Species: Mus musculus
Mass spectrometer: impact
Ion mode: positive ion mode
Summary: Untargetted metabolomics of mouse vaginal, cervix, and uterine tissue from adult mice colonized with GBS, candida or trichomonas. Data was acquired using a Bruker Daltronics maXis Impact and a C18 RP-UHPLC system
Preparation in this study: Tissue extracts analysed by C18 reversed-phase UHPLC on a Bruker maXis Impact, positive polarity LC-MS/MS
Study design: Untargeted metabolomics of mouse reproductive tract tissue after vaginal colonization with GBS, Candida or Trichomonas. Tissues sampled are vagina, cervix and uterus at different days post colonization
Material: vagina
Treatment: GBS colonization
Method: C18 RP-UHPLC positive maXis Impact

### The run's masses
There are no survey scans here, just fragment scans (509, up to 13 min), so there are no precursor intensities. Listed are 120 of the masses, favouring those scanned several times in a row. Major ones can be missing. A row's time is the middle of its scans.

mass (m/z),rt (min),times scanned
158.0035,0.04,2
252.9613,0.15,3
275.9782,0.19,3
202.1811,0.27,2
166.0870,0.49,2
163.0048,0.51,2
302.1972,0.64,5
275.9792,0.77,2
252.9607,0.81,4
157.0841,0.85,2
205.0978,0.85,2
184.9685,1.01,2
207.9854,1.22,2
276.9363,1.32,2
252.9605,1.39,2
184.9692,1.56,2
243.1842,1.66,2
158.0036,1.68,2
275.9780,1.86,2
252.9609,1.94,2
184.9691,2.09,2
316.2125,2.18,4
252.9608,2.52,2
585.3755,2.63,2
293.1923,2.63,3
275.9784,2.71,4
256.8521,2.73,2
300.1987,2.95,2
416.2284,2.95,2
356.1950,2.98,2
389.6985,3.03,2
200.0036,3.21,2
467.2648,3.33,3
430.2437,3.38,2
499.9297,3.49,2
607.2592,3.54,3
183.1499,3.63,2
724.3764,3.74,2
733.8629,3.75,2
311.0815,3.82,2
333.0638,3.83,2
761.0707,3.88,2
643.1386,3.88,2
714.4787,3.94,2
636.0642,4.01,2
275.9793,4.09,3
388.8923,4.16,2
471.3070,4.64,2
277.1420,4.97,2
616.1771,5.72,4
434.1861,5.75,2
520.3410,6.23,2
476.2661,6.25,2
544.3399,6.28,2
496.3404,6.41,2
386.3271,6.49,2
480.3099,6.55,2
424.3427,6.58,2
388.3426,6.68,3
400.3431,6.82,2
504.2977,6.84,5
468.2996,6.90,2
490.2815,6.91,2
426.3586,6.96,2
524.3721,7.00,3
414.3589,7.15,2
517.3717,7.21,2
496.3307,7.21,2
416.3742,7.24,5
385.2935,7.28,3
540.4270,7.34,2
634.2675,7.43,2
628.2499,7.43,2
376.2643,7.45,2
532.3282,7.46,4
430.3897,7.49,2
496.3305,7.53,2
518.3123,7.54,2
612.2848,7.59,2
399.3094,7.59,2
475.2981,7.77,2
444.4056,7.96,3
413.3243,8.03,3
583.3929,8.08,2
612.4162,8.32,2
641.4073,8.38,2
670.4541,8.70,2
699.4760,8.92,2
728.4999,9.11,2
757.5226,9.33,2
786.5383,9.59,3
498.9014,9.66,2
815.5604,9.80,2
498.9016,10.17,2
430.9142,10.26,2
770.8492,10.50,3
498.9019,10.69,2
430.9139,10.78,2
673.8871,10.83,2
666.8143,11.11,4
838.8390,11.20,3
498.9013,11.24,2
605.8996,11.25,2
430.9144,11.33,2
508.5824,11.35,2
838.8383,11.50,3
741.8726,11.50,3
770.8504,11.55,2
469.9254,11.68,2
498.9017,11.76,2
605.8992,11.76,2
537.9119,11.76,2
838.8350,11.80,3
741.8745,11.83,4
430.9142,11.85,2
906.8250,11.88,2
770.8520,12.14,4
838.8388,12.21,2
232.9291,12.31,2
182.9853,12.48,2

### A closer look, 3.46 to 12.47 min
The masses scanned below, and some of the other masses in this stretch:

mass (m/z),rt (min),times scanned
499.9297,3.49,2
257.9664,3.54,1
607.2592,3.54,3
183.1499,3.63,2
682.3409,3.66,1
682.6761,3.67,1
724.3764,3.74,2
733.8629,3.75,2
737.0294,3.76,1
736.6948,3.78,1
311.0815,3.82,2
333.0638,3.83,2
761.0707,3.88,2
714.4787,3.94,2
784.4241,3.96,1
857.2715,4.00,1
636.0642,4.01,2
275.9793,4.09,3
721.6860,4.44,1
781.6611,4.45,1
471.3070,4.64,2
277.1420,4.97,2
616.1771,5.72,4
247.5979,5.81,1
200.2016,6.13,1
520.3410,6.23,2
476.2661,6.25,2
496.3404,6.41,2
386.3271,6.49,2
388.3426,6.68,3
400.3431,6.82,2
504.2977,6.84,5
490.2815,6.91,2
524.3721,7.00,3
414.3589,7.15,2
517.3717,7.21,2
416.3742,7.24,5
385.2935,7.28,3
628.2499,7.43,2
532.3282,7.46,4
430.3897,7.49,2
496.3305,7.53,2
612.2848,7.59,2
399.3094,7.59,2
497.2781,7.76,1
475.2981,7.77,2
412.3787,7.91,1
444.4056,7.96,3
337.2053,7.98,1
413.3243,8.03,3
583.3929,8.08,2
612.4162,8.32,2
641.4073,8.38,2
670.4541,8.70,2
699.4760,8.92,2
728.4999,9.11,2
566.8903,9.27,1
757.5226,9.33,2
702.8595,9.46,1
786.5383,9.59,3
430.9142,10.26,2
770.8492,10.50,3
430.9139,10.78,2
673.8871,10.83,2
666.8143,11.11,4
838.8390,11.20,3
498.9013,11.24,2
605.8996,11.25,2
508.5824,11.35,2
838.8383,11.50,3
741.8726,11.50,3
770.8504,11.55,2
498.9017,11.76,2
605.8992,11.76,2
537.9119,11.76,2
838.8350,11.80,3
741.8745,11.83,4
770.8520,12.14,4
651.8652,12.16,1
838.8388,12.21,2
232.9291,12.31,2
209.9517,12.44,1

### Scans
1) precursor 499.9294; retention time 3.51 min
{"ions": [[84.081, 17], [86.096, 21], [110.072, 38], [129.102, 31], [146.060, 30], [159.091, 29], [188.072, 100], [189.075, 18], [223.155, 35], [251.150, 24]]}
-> Low-mass fragments fit 159.091 C10H11N2+, 84.081 C5H10N+. Possible markers: 159.091 (tryptophan immonium), 84.081 (lysine or pipecolate immonium).

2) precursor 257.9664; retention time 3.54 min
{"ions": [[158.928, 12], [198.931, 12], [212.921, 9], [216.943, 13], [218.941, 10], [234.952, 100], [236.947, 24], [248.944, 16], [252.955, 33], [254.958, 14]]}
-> Likely inorganic or metal-containing ion.

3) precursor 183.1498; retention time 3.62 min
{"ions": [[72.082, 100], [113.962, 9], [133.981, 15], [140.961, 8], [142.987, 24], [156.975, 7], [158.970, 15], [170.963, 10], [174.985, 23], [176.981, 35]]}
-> Best ion formula, uncertain: C10H19N2O+. Much of the strong signal is not assigned to this ion.

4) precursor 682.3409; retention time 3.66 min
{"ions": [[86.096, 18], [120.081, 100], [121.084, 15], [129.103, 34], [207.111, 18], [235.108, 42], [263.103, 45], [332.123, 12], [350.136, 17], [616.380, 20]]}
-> Low-mass fragments fit 129.103 C6H13N2O+, 120.081 C8H10N+, 86.096 C5H12N+. Possible markers: 120.081 (phenylalanine immonium), 86.096 (leucine or isoleucine immonium).

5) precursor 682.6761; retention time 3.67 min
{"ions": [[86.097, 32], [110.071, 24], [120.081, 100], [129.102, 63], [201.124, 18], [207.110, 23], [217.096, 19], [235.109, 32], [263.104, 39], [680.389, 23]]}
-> Low-mass fragments fit 120.081 C8H10N+, 86.097 C5H12N+. Possible markers: 120.081 (phenylalanine immonium), 86.097 (leucine or isoleucine immonium).

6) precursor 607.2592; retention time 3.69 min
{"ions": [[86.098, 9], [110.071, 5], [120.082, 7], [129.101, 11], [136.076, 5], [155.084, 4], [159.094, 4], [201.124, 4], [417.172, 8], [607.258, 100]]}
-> Best ion formula, uncertain: C30H38F3N4O4S+. This scan alone may not settle the call.
Peak assignments: 607.258: precursor; 201.124: C9H17N2O3+; 159.094: C7H12FN2O+; 155.084: C4H12FN2O3+
Candidates for C30H37F3N4O4S [M+H]+, with the chance of each: C=CS(=O)(=O)NCC1CCN(C(=O)c2ccc(C(CC3CCCNC3)C(=O)NCc3ccc(C(F)(F)F)cc3)cc2)C1: 14%; something else: 86%

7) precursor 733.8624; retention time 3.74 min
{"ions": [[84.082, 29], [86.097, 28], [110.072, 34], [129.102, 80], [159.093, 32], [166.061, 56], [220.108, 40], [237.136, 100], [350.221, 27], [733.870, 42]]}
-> Low-mass fragments fit 86.097 C5H12N+. Possible markers: 86.097 (leucine or isoleucine immonium).

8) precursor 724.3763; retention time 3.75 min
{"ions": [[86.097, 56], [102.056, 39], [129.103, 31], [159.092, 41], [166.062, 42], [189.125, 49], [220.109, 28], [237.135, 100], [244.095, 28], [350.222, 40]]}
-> Low-mass fragments fit 159.092 C10H11N2+, 129.103 C6H13N2O+, 102.056 C4H8NO2+, 86.097 C5H12N+. Possible markers: 159.092 (tryptophan immonium), 86.097 (leucine or isoleucine immonium).

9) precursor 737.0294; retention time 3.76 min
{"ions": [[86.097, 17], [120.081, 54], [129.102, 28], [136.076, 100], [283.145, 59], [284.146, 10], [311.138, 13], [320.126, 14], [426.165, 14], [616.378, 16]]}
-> Low-mass fragments fit 120.081 C8H10N+, 86.097 C5H12N+. Possible markers: 120.081 (phenylalanine immonium), 86.097 (leucine or isoleucine immonium).

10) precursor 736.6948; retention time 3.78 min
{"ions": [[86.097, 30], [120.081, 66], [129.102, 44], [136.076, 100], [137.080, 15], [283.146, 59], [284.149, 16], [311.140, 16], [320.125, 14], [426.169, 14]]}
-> Low-mass fragments fit 120.081 C8H10N+, 86.097 C5H12N+. Possible markers: 120.081 (phenylalanine immonium), 86.097 (leucine or isoleucine immonium). Candidate ion formulas, none certain: C45H90N3O4+, score 0.43.

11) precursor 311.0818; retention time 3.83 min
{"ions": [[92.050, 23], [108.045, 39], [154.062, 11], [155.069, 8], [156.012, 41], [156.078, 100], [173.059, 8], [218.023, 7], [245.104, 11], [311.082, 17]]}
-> [M+H]+ of C12H14N4O4S, probably Sulfadimethoxine, COc1cc(NS(=O)(=O)c2ccc(N)cc2)nc(OC)n1. Likely class: Benzene and substituted derivatives.
Peak assignments: 311.082: precursor; 245.104: C12H13N4O2+ (H2O2S lost); 218.023: C6H8N3O4S+ (piece *S(=O)(=O)Nc1cc(OC)nc(OC)n1); 156.078: C6H10N3O2+ (piece *Nc1cc(OC)nc(OC)n1); 156.012: C6H6NO2S+ (piece *S(=O)(=O)c1ccc(N)cc1); 154.062: C6H8N3O2+ (piece *Nc1cc(OC)nc(OC)n1); 108.045: C6H6NO+; 92.050: C6H6N+ (piece *c1ccc(N)cc1)
Candidates for C12H14N4O4S [M+H]+, with the chance of each: Sulfadimethoxine, COc1cc(NS(=O)(=O)c2ccc(N)cc2)nc(OC)n1: 79%; sulphamoprine, COc1cc(OC)nc(NS(=O)(=O)c2ccc(N)cc2)n1: 9%; Sulfadoxine, COc1ncnc(NS(=O)(=O)c2ccc(N)cc2)c1OC: 5%; something else: 7%

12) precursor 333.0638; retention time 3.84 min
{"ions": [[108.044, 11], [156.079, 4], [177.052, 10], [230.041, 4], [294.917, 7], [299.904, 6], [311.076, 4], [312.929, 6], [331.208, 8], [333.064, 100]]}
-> Comes out with scan 11, and together they fit one molecule, C12H14N4O4S, as [M+H]+ there and [M+Na]+ here. Going by this scan only: Tentatively Sulfadoxine, COc1ncnc(NS(=O)(=O)c2ccc(N)cc2)c1OC or a related isomer (C12H14N4O4S, [M+Na]+).
Peak assignments: 333.064: precursor; 230.041: C8H7N4NaO3+•; 177.052: C8H10NaO3+ (C4H4N4OS lost); 156.079: C9H11NNa+ (C3H3N3O4S lost); 108.044: C6H6NO+
Candidates for C12H14N4O4S [M+Na]+, with the chance of each: Sulfadoxine, COc1ncnc(NS(=O)(=O)c2ccc(N)cc2)c1OC: 34%; Sulfadimethoxine, COc1cc(NS(=O)(=O)c2ccc(N)cc2)nc(OC)n1: 11%; something else: 55%

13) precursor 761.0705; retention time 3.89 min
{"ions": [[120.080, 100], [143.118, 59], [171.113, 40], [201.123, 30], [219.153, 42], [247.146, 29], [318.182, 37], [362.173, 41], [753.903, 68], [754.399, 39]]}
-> Unassigned.

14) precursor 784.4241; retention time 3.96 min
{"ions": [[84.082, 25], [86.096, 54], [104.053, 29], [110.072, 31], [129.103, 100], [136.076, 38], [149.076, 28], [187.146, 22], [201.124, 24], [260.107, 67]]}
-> Low-mass fragments fit 136.076 C8H10NO+, 86.096 C5H12N+. Possible markers: 136.076 (tyrosine immonium), 86.096 (leucine or isoleucine immonium).

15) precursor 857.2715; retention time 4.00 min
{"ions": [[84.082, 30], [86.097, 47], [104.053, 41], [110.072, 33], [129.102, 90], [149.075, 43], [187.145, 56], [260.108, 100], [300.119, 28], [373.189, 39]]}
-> Low-mass fragments fit 86.097 C5H12N+, 84.082 C5H10N+. Possible markers: 86.097 (leucine or isoleucine immonium), 84.082 (lysine or pipecolate immonium).

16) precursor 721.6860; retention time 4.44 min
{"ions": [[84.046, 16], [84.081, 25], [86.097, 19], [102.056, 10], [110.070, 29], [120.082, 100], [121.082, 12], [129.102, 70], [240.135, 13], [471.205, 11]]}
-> Low-mass fragments fit 120.082 C8H10N+, 86.097 C5H12N+, 84.081 C5H10N+. Possible markers: 120.082 (phenylalanine immonium), 86.097 (leucine or isoleucine immonium), 84.081 (lysine or pipecolate immonium).

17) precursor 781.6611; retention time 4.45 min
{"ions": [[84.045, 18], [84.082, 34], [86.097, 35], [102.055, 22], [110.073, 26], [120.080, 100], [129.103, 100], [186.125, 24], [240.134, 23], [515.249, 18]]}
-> Low-mass fragments fit 120.080 C8H10N+, 102.055 C4H8NO2+, 86.097 C5H12N+, 84.082 C5H10N+, 84.045 C4H6NO+. Possible markers: 120.080 (phenylalanine immonium), 86.097 (leucine or isoleucine immonium), 84.082 (lysine or pipecolate immonium).

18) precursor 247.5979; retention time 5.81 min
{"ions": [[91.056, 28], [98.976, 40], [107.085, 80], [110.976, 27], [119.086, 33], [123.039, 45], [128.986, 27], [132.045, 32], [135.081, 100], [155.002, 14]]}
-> No confident match or formula.

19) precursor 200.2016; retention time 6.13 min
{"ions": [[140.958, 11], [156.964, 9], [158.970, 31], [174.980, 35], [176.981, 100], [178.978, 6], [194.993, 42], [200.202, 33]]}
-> The ion is C12H26NO+. This scan alone may not settle the call. Much of the strong signal is not assigned to this ion.

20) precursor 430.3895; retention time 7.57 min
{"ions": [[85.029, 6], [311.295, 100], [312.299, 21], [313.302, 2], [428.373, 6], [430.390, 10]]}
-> Tentatively bis(2-hydroxyethyl)-methyl-(2-octadecanoyloxyethyl)azanium, CCCCCCCCCCCCCCCCCC(=O)OCC[N+](C)(CCO)CCO or a related isomer (C25H52NO4, [M]+).
Peak assignments: 430.390: precursor; 311.295: C20H39O2+ (C5H13NO2 lost); 85.029: C4H5O2+

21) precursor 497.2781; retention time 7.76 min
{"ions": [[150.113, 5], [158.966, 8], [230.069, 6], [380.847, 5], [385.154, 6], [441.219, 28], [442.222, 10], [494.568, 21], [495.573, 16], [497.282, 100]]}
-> Best ion formula, uncertain: C24H41N4O5S+. This scan alone may not settle the call.

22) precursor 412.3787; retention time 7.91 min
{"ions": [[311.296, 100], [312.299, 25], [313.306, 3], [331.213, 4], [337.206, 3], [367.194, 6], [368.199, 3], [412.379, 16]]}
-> Best ion formula, uncertain: C25H50NO3+.
Peak assignments: 412.379: precursor; 311.296: C20H39O2+ (C5H11NO lost)
Candidates for C25H50NO3 [M]+, with the chance of each: 2-(4-methylmorpholin-4-ium-4-yl)ethyl octadecanoate, CCCCCCCCCCCCCCCCCC(=O)OCC[N+]1(C)CCOCC1: 24%; something else: 76%

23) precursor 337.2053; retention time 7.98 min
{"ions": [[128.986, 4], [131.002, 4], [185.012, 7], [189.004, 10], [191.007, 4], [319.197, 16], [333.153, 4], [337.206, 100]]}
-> Best ion formula, uncertain: C19H30ClN2O+. This scan alone may not settle the call.

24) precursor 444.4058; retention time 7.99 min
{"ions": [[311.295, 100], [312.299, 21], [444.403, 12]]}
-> Best ion formula, uncertain: C26H54NO4+. This scan alone may not settle the call.
Peak assignments: 444.403: precursor; 311.295: C20H39O2+ (C6H15NO2 lost)

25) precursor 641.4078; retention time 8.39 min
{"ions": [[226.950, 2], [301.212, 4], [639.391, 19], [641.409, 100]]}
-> Best ion formula, uncertain: C36H58NaO8+. This scan alone may not settle the call.

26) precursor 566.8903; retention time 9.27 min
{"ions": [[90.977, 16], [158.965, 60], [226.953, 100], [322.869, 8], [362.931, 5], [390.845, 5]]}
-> Likely salt cluster ion.

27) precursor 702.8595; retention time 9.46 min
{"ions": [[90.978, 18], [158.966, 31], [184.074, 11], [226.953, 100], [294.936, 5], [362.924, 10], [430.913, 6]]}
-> Likely salt cluster ion. This scan alone may not settle the call.

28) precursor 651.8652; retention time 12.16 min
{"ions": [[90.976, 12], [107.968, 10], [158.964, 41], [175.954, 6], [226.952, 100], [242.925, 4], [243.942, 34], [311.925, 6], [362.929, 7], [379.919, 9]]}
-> Likely inorganic or metal-containing ion.

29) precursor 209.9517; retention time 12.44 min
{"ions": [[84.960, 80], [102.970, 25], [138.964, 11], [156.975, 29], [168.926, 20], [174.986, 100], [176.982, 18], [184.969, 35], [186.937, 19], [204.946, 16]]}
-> Likely inorganic or metal-containing ion.

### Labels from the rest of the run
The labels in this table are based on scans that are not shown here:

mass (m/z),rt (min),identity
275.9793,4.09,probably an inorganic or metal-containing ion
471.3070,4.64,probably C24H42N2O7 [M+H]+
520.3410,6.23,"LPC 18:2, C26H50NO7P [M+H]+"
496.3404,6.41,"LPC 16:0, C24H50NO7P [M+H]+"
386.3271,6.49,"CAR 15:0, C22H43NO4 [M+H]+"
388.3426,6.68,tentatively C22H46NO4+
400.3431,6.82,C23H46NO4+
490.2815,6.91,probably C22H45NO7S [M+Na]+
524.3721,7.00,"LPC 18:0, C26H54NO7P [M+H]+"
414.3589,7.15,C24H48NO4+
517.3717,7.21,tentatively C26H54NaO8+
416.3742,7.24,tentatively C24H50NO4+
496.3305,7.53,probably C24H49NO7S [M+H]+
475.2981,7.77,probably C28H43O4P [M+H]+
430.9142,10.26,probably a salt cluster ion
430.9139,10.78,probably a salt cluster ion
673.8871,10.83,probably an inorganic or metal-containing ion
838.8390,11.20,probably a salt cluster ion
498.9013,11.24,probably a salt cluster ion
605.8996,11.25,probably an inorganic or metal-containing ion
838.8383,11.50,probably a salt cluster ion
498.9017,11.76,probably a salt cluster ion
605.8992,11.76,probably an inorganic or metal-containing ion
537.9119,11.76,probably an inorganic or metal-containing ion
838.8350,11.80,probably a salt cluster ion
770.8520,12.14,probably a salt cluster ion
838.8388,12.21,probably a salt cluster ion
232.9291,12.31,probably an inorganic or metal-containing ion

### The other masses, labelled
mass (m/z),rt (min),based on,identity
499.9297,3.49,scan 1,unassigned
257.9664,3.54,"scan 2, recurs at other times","probably an inorganic or metal-containing ion (perhaps background, or a peak's tail)"
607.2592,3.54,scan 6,tentatively C30H38F3N4O4S+
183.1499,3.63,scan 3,tentatively C10H19N2O+ (the spectrum may be mixed)
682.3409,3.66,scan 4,unassigned
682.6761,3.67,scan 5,unassigned
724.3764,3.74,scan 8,unassigned
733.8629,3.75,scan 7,unassigned
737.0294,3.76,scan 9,unassigned
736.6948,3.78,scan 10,unassigned
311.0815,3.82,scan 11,"likely Sulfadimethoxine, C12H14N4O4S [M+H]+, often an added standard"
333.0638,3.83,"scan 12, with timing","tentatively Sulfadoxine or an isomer, C12H14N4O4S [M+Na]+, often an added standard, though it may just be [M+Na]+ of the molecule that gives 311.0815 (likely Sulfadimethoxine), often an added standard"
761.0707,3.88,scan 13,unassigned
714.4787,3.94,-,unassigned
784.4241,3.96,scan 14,unassigned
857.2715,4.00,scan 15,unassigned
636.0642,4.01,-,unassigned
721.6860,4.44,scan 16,unassigned
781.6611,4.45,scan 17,unassigned
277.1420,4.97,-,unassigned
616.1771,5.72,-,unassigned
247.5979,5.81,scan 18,unassigned
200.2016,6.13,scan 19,probably C12H26NO+ (the spectrum may be mixed)
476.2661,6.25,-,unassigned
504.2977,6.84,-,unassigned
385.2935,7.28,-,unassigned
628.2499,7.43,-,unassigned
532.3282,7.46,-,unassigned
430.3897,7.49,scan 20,"tentatively bis(2-hydroxyethyl)-methyl-(2-octadecanoyloxyethyl)azanium or an isomer, C25H52NO4 [M]+, usually a lab contaminant"
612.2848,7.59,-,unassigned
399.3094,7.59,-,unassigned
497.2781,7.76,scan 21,tentatively C24H41N4O5S+
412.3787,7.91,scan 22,tentatively C25H50NO3+
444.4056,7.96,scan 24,tentatively C26H54NO4+
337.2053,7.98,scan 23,tentatively C19H30ClN2O+
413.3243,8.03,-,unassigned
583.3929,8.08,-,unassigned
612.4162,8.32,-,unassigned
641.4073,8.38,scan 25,tentatively C36H58NaO8+
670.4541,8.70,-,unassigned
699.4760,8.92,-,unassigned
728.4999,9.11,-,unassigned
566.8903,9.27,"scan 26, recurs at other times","probably a salt cluster ion (perhaps background, or a peak's tail)"
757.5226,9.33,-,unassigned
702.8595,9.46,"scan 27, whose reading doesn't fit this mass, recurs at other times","unassigned (perhaps background, or a peak's tail)"
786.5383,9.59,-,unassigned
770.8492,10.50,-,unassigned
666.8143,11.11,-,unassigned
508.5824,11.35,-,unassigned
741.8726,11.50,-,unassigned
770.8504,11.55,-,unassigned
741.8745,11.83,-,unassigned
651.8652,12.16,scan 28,probably an inorganic or metal-containing ion
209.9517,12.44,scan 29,probably an inorganic or metal-containing ion